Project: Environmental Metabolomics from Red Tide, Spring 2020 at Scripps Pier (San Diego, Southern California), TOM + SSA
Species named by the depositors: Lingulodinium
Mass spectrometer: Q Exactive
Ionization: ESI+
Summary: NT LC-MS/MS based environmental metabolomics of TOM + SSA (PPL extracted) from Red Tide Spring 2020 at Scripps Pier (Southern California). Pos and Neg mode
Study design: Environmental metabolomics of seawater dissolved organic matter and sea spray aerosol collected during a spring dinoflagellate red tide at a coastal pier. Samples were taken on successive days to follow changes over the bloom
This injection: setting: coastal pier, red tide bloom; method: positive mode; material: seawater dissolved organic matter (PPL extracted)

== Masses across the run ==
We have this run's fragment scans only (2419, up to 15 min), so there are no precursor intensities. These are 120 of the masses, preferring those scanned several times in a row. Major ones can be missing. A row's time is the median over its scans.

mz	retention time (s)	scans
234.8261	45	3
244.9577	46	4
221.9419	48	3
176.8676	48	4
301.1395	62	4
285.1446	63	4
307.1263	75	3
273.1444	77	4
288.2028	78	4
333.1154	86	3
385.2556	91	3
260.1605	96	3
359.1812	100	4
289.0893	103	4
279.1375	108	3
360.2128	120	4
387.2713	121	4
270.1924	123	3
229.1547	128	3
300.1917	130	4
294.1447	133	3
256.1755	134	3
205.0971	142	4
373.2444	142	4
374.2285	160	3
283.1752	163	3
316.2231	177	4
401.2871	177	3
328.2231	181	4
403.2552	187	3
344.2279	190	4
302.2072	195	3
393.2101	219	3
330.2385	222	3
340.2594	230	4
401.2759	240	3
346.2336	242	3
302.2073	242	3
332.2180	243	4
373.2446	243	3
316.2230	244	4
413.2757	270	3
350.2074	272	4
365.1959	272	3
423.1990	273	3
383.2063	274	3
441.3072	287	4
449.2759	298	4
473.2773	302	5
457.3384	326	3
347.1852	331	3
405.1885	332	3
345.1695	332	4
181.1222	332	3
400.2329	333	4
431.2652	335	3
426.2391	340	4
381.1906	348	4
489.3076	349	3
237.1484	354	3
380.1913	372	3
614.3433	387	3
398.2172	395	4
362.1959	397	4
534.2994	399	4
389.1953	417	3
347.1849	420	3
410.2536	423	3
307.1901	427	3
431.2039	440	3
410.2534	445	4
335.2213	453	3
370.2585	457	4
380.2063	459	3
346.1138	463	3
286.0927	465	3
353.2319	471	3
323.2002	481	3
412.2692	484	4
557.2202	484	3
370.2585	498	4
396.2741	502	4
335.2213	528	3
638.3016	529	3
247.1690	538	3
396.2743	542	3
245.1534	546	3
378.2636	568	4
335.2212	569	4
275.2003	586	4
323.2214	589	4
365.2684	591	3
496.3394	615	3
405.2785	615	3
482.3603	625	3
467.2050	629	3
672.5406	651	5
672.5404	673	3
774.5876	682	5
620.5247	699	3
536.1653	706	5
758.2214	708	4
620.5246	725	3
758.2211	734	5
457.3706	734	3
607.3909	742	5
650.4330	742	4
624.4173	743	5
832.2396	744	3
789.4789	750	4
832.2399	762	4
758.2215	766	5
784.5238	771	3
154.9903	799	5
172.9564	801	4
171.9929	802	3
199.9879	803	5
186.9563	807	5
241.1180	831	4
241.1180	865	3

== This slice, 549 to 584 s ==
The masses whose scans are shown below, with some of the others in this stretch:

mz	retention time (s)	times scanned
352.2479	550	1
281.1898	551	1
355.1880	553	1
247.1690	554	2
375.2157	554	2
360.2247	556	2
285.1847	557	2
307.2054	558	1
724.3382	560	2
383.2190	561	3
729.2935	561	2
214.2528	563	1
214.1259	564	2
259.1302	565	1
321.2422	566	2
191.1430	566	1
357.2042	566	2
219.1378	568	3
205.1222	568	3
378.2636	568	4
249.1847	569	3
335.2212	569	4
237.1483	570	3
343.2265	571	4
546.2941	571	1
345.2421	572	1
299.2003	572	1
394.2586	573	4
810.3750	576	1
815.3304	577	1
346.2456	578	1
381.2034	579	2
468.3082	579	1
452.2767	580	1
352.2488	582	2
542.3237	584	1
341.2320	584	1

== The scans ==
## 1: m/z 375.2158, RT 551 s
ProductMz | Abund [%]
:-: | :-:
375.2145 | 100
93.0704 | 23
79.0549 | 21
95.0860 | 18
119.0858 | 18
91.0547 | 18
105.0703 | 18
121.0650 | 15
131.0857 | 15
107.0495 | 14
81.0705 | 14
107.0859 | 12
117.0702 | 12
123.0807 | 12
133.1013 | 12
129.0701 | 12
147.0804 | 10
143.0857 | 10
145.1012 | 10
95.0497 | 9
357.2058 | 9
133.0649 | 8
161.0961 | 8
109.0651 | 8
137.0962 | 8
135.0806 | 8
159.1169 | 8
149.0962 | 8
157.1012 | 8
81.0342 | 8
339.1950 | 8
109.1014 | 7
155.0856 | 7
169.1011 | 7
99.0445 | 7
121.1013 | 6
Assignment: Losses from the precursor: H2O to 357.2058, 2 H2O to 339.1950. Low-mass fragments fit 169.1011 C13H13+, 159.1169 C12H15+, 157.1012 C12H13+, 155.0856 C12H11+, 149.0962 C10H13O+, 145.1012 C11H13+, 143.0857 C11H11+, 137.0962 C9H13O+, 135.0806 C9H11O+, 133.1013 C10H13+, 131.0857 C10H11+, 129.0701 C10H9+, 123.0807 C8H11O+, 121.1013 C9H13+, 121.0650 C8H9O+, 119.0858 C9H11+, 117.0702 C9H9+, 109.1014 C8H13+, 109.0651 C7H9O+, 107.0859 C8H11+, 107.0495 C7H7O+, 105.0703 C8H9+, 99.0445 C5H7O2+, 95.0860 C7H11+, 95.0497 C6H7O+, 93.0704 C7H9+, 91.0547 C7H7+, 81.0705 C6H9+. Often a marker: 91.0547 (benzyl or tropylium); isomers are possible. No confident formula. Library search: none.

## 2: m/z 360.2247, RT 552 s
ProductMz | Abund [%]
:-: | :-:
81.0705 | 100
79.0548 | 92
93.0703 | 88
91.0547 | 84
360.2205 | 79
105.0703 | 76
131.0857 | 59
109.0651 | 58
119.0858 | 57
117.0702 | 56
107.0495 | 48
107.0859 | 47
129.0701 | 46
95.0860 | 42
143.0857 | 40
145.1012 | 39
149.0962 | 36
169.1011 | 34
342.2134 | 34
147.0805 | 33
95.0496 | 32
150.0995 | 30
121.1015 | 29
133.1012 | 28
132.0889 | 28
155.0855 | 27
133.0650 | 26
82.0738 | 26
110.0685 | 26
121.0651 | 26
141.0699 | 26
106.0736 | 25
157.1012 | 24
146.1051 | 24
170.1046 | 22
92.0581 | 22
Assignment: The ion is C22H31O4+. What was isolated is the M+1 isotope of that ion. Estimated probability 0.98.

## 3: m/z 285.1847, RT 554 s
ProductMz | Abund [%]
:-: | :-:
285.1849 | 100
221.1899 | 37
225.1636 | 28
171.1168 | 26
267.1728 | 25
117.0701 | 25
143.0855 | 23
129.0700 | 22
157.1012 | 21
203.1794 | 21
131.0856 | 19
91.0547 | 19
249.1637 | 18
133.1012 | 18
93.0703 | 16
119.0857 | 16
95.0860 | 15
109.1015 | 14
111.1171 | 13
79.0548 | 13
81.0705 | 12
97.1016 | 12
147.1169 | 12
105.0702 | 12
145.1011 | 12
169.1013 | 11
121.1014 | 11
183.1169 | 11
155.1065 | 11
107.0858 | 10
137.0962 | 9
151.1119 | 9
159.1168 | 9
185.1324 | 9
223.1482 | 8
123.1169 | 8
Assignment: The ion is C19H25O2+. Estimated probability 1.00.
Fragment ions:
- 79.0548: C6H7+
- 81.0705: C6H9+
- 91.0547: C7H7+
- 93.0703: C7H9+
- 95.0860: C7H11+
- 97.1016: C7H13+
- 105.0702: C8H9+
- 107.0858: C8H11+
- 109.1015: C8H13+
- 111.1171: C8H15+
- 117.0701: C9H9+
- 119.0857: C9H11+
- 121.1014: C9H13+
- 123.1169: C9H15+
- 129.0700: C10H9+
- 131.0856: C10H11+
- 133.1012: C10H13+
- 137.0962: C9H13O+
- 143.0855: C11H11+
- 145.1011: C11H13+
- 147.1169: C11H15+
- 151.1119: C10H15O+
- 155.1065: C9H15O2+
- 157.1012: C12H13+
- 159.1168: C12H15+
- 169.1013: C13H13+
- 171.1168: C13H15+
- 183.1169: C14H15+
- 185.1324: C14H17+
- 203.1794: C15H23+
- 223.1482: C17H19+
- 225.1636: C17H21+
- 249.1637: C19H21+
- 285.1849: C19H25O2+ (precursor)

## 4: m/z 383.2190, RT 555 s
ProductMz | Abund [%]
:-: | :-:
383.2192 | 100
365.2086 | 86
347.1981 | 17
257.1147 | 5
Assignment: [M+Na]+ of C22H32O4; best candidate, uncertain: Iloprost, CC#CCC(C)C(O)C=CC1C(O)CC2CC(=CCCCC(=O)O)CC21. Estimated probability 0.67.
Fragment ions:
- 257.1147: C14H18NaO3+
- 365.2086: C22H30NaO3+
- 383.2192: C22H32NaO4+ (precursor)
Candidates for C22H32O4 [M+Na]+, with the chance of each:
- 0.67 Iloprost, CC#CCC(C)C(O)C=CC1C(O)CC2CC(=CCCCC(=O)O)CC21
- 0.11 O=C(O)CCCC=C1CC2CC(O)C(C#CC(O)C3CCCCC3)C2C1
- 0.04 CC#CCC(C)CC=C(O)C1C(O)CC2C=C(CCCCC(=O)O)CC21
- 0.04 O=C(O)CCCC=C1CC2C1CCC(O)C2C#CCC1(O)CCCCC1
- 0.14 other

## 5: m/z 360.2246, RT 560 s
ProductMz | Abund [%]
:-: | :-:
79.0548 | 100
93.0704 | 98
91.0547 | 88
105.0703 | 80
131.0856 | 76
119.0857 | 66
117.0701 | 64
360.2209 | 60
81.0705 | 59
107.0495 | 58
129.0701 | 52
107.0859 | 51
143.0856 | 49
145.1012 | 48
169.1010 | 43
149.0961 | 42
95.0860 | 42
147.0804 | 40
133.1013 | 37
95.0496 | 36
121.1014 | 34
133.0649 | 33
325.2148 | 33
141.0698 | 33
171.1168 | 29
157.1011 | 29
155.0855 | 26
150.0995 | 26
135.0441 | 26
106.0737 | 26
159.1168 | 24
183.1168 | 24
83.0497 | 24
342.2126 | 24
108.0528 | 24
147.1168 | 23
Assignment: The ion is C22H31O4+. What was isolated is the M+1 isotope of that ion. Estimated probability 0.96.

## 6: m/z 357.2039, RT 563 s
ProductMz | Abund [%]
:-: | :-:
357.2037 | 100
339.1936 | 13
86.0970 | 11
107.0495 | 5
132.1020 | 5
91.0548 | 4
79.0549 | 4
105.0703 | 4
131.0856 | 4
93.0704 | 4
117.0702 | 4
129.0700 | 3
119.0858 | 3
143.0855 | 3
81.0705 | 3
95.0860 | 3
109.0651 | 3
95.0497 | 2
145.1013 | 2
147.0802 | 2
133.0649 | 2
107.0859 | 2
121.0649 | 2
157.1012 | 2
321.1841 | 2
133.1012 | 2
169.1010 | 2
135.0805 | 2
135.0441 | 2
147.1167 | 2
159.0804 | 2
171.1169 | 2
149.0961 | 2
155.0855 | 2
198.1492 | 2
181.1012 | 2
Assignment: Losses from the precursor: H2O to 339.1936, 2 H2O to 321.1841. Low-mass fragments fit 171.1169 C13H15+, 169.1010 C13H13+, 157.1012 C12H13+, 155.0855 C12H11+, 149.0961 C10H13O+, 147.1167 C11H15+, 147.0802 C10H11O+, 145.1013 C11H13+, 143.0855 C11H11+, 135.0805 C9H11O+, 133.1012 C10H13+, 132.1020 C6H14NO2+, 131.0856 C10H11+, 129.0700 C10H9+, 121.0649 C8H9O+, 119.0858 C9H11+, 117.0702 C9H9+, 109.0651 C7H9O+, 107.0859 C8H11+, 107.0495 C7H7O+, 105.0703 C8H9+, 95.0860 C7H11+, 95.0497 C6H7O+, 93.0704 C7H9+, 91.0548 C7H7+, 86.0970 C5H12N+, 81.0705 C6H9+, 79.0549 C6H7+. Often a marker: 91.0548 (benzyl or tropylium), 86.0970 (leucine or isoleucine immonium); isomers are possible. No confident formula. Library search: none.

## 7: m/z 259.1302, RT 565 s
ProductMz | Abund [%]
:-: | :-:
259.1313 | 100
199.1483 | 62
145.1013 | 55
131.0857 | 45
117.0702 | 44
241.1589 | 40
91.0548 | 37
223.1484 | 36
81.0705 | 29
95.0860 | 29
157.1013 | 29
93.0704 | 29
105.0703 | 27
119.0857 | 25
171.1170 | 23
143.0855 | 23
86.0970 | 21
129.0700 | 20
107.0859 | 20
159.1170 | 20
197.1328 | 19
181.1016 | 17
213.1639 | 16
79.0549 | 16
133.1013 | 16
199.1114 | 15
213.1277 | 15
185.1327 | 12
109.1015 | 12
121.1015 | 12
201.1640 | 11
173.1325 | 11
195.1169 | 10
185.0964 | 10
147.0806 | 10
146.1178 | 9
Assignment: Low-mass fragments fit 173.1325 C13H17+, 159.1170 C12H15+, 146.1178 C7H16NO2+, 145.1013 C11H13+, 133.1013 C10H13+, 131.0857 C10H11+, 121.1015 C9H13+, 119.0857 C9H11+, 117.0702 C9H9+, 109.1015 C8H13+, 107.0859 C8H11+, 105.0703 C8H9+, 95.0860 C7H11+, 93.0704 C7H9+, 91.0548 C7H7+, 86.0970 C5H12N+. Often a marker: 91.0548 (benzyl or tropylium), 86.0970 (leucine or isoleucine immonium); isomers are possible. No confident formula. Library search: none.

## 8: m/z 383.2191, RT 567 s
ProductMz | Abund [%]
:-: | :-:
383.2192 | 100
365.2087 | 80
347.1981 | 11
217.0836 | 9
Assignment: [M+Na]+ of C22H32O4; best candidate, uncertain: Iloprost, CC#CCC(C)C(O)C=CC1C(O)CC2CC(=CCCCC(=O)O)CC21. Estimated probability 0.67.
Fragment ions:
- 217.0836: C11H14NaO3+
- 365.2087: C22H30NaO3+
- 383.2192: C22H32NaO4+ (precursor)
Candidates for C22H32O4 [M+Na]+, with the chance of each:
- 0.67 Iloprost, CC#CCC(C)C(O)C=CC1C(O)CC2CC(=CCCCC(=O)O)CC21
- 0.11 O=C(O)CCCC=C1CC2CC(O)C(C#CC(O)C3CCCCC3)C2C1
- 0.04 CC#CCC(C)CC=C(O)C1C(O)CC2C=C(CCCCC(=O)O)CC21
- 0.04 O=C(O)CCCC=C1CC2C1CCC(O)C2C#CCC1(O)CCCCC1
- 0.14 other

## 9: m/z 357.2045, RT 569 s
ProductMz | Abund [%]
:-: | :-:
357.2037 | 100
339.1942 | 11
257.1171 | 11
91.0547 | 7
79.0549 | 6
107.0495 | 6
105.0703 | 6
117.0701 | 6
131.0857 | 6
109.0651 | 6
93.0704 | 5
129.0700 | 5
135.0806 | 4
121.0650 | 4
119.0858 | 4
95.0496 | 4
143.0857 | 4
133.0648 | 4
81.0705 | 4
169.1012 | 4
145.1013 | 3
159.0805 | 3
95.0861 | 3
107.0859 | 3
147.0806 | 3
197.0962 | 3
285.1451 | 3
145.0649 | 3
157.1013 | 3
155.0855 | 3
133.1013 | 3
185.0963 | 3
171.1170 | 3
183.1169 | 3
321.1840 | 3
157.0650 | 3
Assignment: Losses from the precursor: H2O to 339.1942, 2 H2O to 321.1840. Low-mass fragments fit 171.1170 C13H15+, 169.1012 C13H13+, 157.1013 C12H13+, 155.0855 C12H11+, 145.1013 C11H13+, 143.0857 C11H11+, 135.0806 C9H11O+, 133.1013 C10H13+, 131.0857 C10H11+, 129.0700 C10H9+, 121.0650 C8H9O+, 119.0858 C9H11+, 117.0701 C9H9+, 109.0651 C7H9O+, 107.0859 C8H11+, 107.0495 C7H7O+, 105.0703 C8H9+, 95.0861 C7H11+, 95.0496 C6H7O+, 93.0704 C7H9+, 91.0547 C7H7+. Often a marker: 91.0547 (benzyl or tropylium); isomers are possible. No confident formula. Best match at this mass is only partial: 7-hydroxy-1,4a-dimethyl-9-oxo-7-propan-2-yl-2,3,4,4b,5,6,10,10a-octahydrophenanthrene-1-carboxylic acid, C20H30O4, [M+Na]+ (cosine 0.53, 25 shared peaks).

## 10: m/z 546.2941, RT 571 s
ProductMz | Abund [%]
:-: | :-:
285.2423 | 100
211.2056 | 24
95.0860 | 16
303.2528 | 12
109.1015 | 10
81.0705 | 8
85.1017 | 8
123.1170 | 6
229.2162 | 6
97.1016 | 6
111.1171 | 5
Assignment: Tentatively the lipid SQMG 14:0 (C23H44O11S, [M+NH4]+). Estimated probability 0.67.
Fragment ions:
- 81.0705: C6H9+
- 85.1017: C6H13+
- 95.0860: C7H11+
- 97.1016: C7H13+
- 109.1015: C8H13+
- 111.1171: C8H15+
- 123.1170: C9H15+
- 211.2056: C14H27O+
- 229.2162: C14H29O2+
- 285.2423: C17H33O3+
- 303.2528: C17H35O4+

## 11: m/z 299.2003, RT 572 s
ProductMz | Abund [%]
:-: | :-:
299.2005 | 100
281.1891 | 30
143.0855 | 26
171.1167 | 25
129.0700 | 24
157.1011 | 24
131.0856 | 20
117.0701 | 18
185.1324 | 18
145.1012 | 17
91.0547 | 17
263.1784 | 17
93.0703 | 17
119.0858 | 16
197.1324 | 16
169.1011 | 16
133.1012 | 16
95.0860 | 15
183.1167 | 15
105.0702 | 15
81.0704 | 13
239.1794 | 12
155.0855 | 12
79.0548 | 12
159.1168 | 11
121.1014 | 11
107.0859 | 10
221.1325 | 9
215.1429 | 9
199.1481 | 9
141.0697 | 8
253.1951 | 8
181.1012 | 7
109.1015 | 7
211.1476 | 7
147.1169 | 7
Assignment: The ion is C20H27O2+. Estimated probability 1.00.
Fragment ions:
- 79.0548: C6H7+
- 81.0704: C6H9+
- 91.0547: C7H7+
- 93.0703: C7H9+
- 95.0860: C7H11+
- 105.0702: C8H9+
- 107.0859: C8H11+
- 109.1015: C8H13+
- 117.0701: C9H9+
- 119.0858: C9H11+
- 121.1014: C9H13+
- 129.0700: C10H9+
- 131.0856: C10H11+
- 133.1012: C10H13+
- 141.0697: C11H9+
- 143.0855: C11H11+
- 145.1012: C11H13+
- 147.1169: C11H15+
- 155.0855: C12H11+
- 157.1011: C12H13+
- 159.1168: C12H15+
- 169.1011: C13H13+
- 171.1167: C13H15+
- 181.1012: C14H13+
- 183.1167: C14H15+
- 185.1324: C14H17+
- 197.1324: C15H17+
- 199.1481: C15H19+
- 211.1476: C16H19+
- 215.1429: C15H19O+
- 221.1325: C17H17+
- 239.1794: C18H23+
- 253.1951: C19H25+
- 299.2005: C20H27O2+ (precursor)

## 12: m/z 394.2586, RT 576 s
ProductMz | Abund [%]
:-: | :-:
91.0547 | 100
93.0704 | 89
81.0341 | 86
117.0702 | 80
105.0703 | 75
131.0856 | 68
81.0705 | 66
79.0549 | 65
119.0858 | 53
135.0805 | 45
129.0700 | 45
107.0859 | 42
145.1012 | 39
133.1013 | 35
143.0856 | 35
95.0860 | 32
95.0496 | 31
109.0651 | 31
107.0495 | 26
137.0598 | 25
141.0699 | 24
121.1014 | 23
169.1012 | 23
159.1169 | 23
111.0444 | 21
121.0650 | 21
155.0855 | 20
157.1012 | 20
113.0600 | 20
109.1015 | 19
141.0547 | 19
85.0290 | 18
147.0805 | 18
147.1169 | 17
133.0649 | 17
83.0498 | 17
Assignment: Ion C22H36NO5+, likely [M+NH4]+ of C22H32O5; structure open. Estimated probability 0.95.
Fragment ions:
- 79.0549: C6H7+
- 81.0341: C5H5O+
- 81.0705: C6H9+
- 83.0498: C5H7O+
- 85.0290: C4H5O2+
- 91.0547: C7H7+
- 93.0704: C7H9+
- 95.0496: C6H7O+
- 95.0860: C7H11+
- 105.0703: C8H9+
- 107.0495: C7H7O+
- 107.0859: C8H11+
- 109.0651: C7H9O+
- 109.1015: C8H13+
- 111.0444: C6H7O2+
- 113.0600: C6H9O2+
- 117.0702: C9H9+
- 119.0858: C9H11+
- 121.0650: C8H9O+
- 121.1014: C9H13+
- 129.0700: C10H9+
- 131.0856: C10H11+
- 133.0649: C9H9O+
- 133.1013: C10H13+
- 135.0805: C9H11O+
- 137.0598: C8H9O2+
- 141.0547: C7H9O3+
- 141.0699: C11H9+
- 143.0856: C11H11+
- 145.1012: C11H13+
- 147.0805: C10H11O+
- 147.1169: C11H15+
- 155.0855: C12H11+
- 157.1012: C12H13+
- 159.1169: C12H15+
- 169.1012: C13H13+

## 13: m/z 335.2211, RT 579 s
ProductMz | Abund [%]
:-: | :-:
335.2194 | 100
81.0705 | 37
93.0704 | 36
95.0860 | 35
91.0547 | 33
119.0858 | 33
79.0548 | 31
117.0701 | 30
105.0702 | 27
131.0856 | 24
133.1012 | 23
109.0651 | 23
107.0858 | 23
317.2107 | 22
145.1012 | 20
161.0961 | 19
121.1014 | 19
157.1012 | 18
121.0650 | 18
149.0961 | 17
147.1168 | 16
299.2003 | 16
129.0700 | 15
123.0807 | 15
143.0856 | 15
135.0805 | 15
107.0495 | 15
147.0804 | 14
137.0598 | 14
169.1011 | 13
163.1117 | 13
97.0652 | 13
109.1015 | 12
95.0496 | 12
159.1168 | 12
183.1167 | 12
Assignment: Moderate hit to 7-hydroxy-1,4a-dimethyl-9-oxo-7-propan-2-yl-2,3,4,4b,5,6,10,10a-octahydrophenanthrene-1-carboxylic acid, CC(C)C1(O)C=C2C(=O)CC3C(C)(C(=O)O)CCCC3(C)C2CC1; C20H30O4 as [M+H]+. The formula is firmer than the structure.
Fragment ions:
- 79.0548: C6H7+
- 81.0705: C6H9+
- 91.0547: C7H7+
- 93.0704: C7H9+
- 95.0496: C6H7O+
- 95.0860: C7H11+
- 97.0652: C6H9O+
- 105.0702: C8H9+
- 107.0495: C7H7O+
- 107.0858: C8H11+
- 109.0651: C7H9O+
- 109.1015: C8H13+
- 117.0701: C9H9+
- 119.0858: C9H11+
- 121.0650: C8H9O+
- 121.1014: C9H13+
- 123.0807: C8H11O+
- 129.0700: C10H9+
- 131.0856: C10H11+
- 133.1012: C10H13+
- 135.0805: C9H11O+
- 143.0856: C11H11+
- 145.1012: C11H13+
- 147.0804: C10H11O+
- 147.1168: C11H15+
- 149.0961: C10H13O+
- 157.1012: C12H13+
- 159.1168: C12H15+
- 161.0961: C11H13O+
- 169.1011: C13H13+
- 183.1167: C14H15+
- 335.2194: C20H31O4+ (precursor)

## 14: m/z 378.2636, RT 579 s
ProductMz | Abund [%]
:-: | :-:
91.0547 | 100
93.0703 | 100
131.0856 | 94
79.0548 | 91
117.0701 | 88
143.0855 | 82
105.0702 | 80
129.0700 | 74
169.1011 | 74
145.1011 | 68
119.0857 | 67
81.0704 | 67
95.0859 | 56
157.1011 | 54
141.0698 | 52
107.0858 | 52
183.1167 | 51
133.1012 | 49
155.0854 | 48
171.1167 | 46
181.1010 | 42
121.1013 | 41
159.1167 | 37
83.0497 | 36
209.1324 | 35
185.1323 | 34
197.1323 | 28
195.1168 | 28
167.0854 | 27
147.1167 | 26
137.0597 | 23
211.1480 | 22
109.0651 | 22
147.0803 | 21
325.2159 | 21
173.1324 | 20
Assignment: Ion C22H36NO4+, likely [M+NH4]+ of C22H32O4; structure open. Estimated probability 0.96.
Fragment ions:
- 79.0548: C6H7+
- 81.0704: C6H9+
- 83.0497: C5H7O+
- 91.0547: C7H7+
- 93.0703: C7H9+
- 95.0859: C7H11+
- 105.0702: C8H9+
- 107.0858: C8H11+
- 109.0651: C7H9O+
- 117.0701: C9H9+
- 119.0857: C9H11+
- 121.1013: C9H13+
- 129.0700: C10H9+
- 131.0856: C10H11+
- 133.1012: C10H13+
- 137.0597: C8H9O2+
- 141.0698: C11H9+
- 143.0855: C11H11+
- 145.1011: C11H13+
- 147.0803: C10H11O+
- 147.1167: C11H15+
- 155.0854: C12H11+
- 157.1011: C12H13+
- 159.1167: C12H15+
- 167.0854: C13H11+
- 169.1011: C13H13+
- 171.1167: C13H15+
- 173.1324: C13H17+
- 181.1010: C14H13+
- 183.1167: C14H15+
- 185.1323: C14H17+
- 195.1168: C15H15+
- 197.1323: C15H17+
- 325.2159: C22H29O2+
Candidates for C22H32O4 [M+NH4]+, with the chance of each:
- 0.48 Iloprost, CC#CCC(C)C(O)C=CC1C(O)CC2CC(=CCCCC(=O)O)CC21
- 0.52 other

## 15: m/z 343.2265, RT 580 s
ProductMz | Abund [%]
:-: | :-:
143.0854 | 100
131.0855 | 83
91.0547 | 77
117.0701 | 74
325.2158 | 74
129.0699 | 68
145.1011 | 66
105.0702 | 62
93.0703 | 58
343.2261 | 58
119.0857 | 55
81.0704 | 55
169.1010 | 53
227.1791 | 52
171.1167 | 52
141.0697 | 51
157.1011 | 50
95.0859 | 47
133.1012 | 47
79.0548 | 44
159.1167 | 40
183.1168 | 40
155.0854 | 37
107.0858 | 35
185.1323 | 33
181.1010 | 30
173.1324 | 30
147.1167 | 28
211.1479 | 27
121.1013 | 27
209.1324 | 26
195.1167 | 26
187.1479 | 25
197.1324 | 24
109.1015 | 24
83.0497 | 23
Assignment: The ion is C22H31O3+. Estimated probability 1.00.
Fragment ions:
- 79.0548: C6H7+
- 81.0704: C6H9+
- 83.0497: C5H7O+
- 91.0547: C7H7+
- 93.0703: C7H9+
- 95.0859: C7H11+
- 105.0702: C8H9+
- 107.0858: C8H11+
- 109.1015: C8H13+
- 117.0701: C9H9+
- 119.0857: C9H11+
- 121.1013: C9H13+
- 129.0699: C10H9+
- 131.0855: C10H11+
- 133.1012: C10H13+
- 141.0697: C11H9+
- 143.0854: C11H11+
- 145.1011: C11H13+
- 147.1167: C11H15+
- 155.0854: C12H11+
- 157.1011: C12H13+
- 159.1167: C12H15+
- 169.1010: C13H13+
- 171.1167: C13H15+
- 173.1324: C13H17+
- 181.1010: C14H13+
- 183.1168: C14H15+
- 185.1323: C14H17+
- 187.1479: C14H19+
- 195.1167: C15H15+
- 197.1324: C15H17+
- 209.1324: C16H17+
- 211.1479: C16H19+
- 227.1791: C17H23+
- 325.2158: C22H29O2+
- 343.2261: C22H31O3+ (precursor)

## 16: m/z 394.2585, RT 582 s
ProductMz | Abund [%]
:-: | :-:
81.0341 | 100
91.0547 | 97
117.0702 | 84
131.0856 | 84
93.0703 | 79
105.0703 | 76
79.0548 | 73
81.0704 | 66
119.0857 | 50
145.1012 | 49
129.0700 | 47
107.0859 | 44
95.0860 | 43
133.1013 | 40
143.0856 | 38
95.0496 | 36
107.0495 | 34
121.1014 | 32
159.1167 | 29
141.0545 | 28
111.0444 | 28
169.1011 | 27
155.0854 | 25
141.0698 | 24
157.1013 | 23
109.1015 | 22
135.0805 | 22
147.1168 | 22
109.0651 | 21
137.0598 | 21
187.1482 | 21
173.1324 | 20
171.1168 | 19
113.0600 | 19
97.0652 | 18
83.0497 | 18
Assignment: Ion C22H36NO5+, likely [M+NH4]+ of C22H32O5; structure open. Estimated probability 0.96.
Fragment ions:
- 79.0548: C6H7+
- 81.0341: C5H5O+
- 81.0704: C6H9+
- 83.0497: C5H7O+
- 91.0547: C7H7+
- 93.0703: C7H9+
- 95.0496: C6H7O+
- 95.0860: C7H11+
- 97.0652: C6H9O+
- 105.0703: C8H9+
- 107.0495: C7H7O+
- 107.0859: C8H11+
- 109.0651: C7H9O+
- 109.1015: C8H13+
- 111.0444: C6H7O2+
- 113.0600: C6H9O2+
- 117.0702: C9H9+
- 119.0857: C9H11+
- 121.1014: C9H13+
- 129.0700: C10H9+
- 131.0856: C10H11+
- 133.1013: C10H13+
- 135.0805: C9H11O+
- 137.0598: C8H9O2+
- 141.0545: C7H9O3+
- 141.0698: C11H9+
- 143.0856: C11H11+
- 145.1012: C11H13+
- 147.1168: C11H15+
- 155.0854: C12H11+
- 157.1013: C12H13+
- 159.1167: C12H15+
- 169.1011: C13H13+
- 171.1168: C13H15+
- 173.1324: C13H17+
- 187.1482: C14H19+

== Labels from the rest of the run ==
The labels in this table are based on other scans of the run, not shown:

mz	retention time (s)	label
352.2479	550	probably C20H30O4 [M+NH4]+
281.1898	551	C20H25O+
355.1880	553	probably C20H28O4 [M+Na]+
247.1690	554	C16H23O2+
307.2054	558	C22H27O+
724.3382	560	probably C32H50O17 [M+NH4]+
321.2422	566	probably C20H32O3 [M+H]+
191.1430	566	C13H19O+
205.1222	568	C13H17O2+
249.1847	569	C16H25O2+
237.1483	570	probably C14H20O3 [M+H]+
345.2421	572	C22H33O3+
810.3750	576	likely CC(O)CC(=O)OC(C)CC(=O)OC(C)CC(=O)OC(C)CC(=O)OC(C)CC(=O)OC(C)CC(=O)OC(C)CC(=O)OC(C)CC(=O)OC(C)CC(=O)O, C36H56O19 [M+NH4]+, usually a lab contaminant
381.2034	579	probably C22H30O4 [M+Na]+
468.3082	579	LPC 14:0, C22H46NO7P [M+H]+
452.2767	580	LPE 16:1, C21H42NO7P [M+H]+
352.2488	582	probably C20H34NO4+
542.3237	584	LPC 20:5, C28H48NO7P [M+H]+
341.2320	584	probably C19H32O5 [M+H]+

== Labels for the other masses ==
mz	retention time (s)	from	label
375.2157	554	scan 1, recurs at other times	not assigned (perhaps background, or a peak's tail)
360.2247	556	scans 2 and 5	perhaps an isotope peak of C22H31O4+
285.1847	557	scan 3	C19H25O2+
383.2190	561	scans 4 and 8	tentatively Iloprost, C22H32O4 [M+Na]+
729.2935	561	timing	probably [M+Na]+ of the molecule that gives 724.3382 (C32H50O17)
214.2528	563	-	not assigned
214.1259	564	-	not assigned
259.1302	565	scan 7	not assigned
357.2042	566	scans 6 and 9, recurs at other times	not assigned (perhaps background, or a peak's tail)
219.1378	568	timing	probably [M+H-H2O]+ of the molecule that gives 237.1483 (C14H20O3)
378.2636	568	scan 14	probably C22H32O4 [M+NH4]+
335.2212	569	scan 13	tentatively 7-hydroxy-1,4a-dimethyl-9-oxo-7-propan-2-yl-2,3,4,4b,5,6,10,10a-octahydrophenanthrene-1-carboxylic acid or an isomer, C20H30O4 [M+H]+
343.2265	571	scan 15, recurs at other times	C22H31O3+ (perhaps background, or a peak's tail)
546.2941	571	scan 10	tentatively SQMG 14:0, C23H44O11S [M+NH4]+
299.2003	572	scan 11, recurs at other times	C20H27O2+ (perhaps background, or a peak's tail)
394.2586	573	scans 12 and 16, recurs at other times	probably C22H32O5 [M+NH4]+ (perhaps background, or a peak's tail)
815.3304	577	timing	probably [M+Na]+ of the molecule that gives 810.3750 (C36H56O19), usually a lab contaminant
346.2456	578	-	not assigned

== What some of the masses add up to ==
- At 560 s, 2 masses probably come from one molecule, C32H50O17: 724.3382 [M+NH4]+ and 729.2935 [M+Na]+.
- At 570 s, 2 masses probably come from one molecule, C14H20O3: 237.1483 [M+H]+ and 219.1378 [M+H-H2O]+.
- At 576 s, 2 masses probably come from one molecule, likely CC(O)CC(=O)OC(C)CC(=O)OC(C)CC(=O)OC(C)CC(=O)OC(C)CC(=O)OC(C)CC(=O)OC(C)CC(=O)OC(C)CC(=O)OC(C)CC(=O)O (C36H56O19), usually a lab contaminant: 810.3750 [M+NH4]+ and 815.3304 [M+Na]+.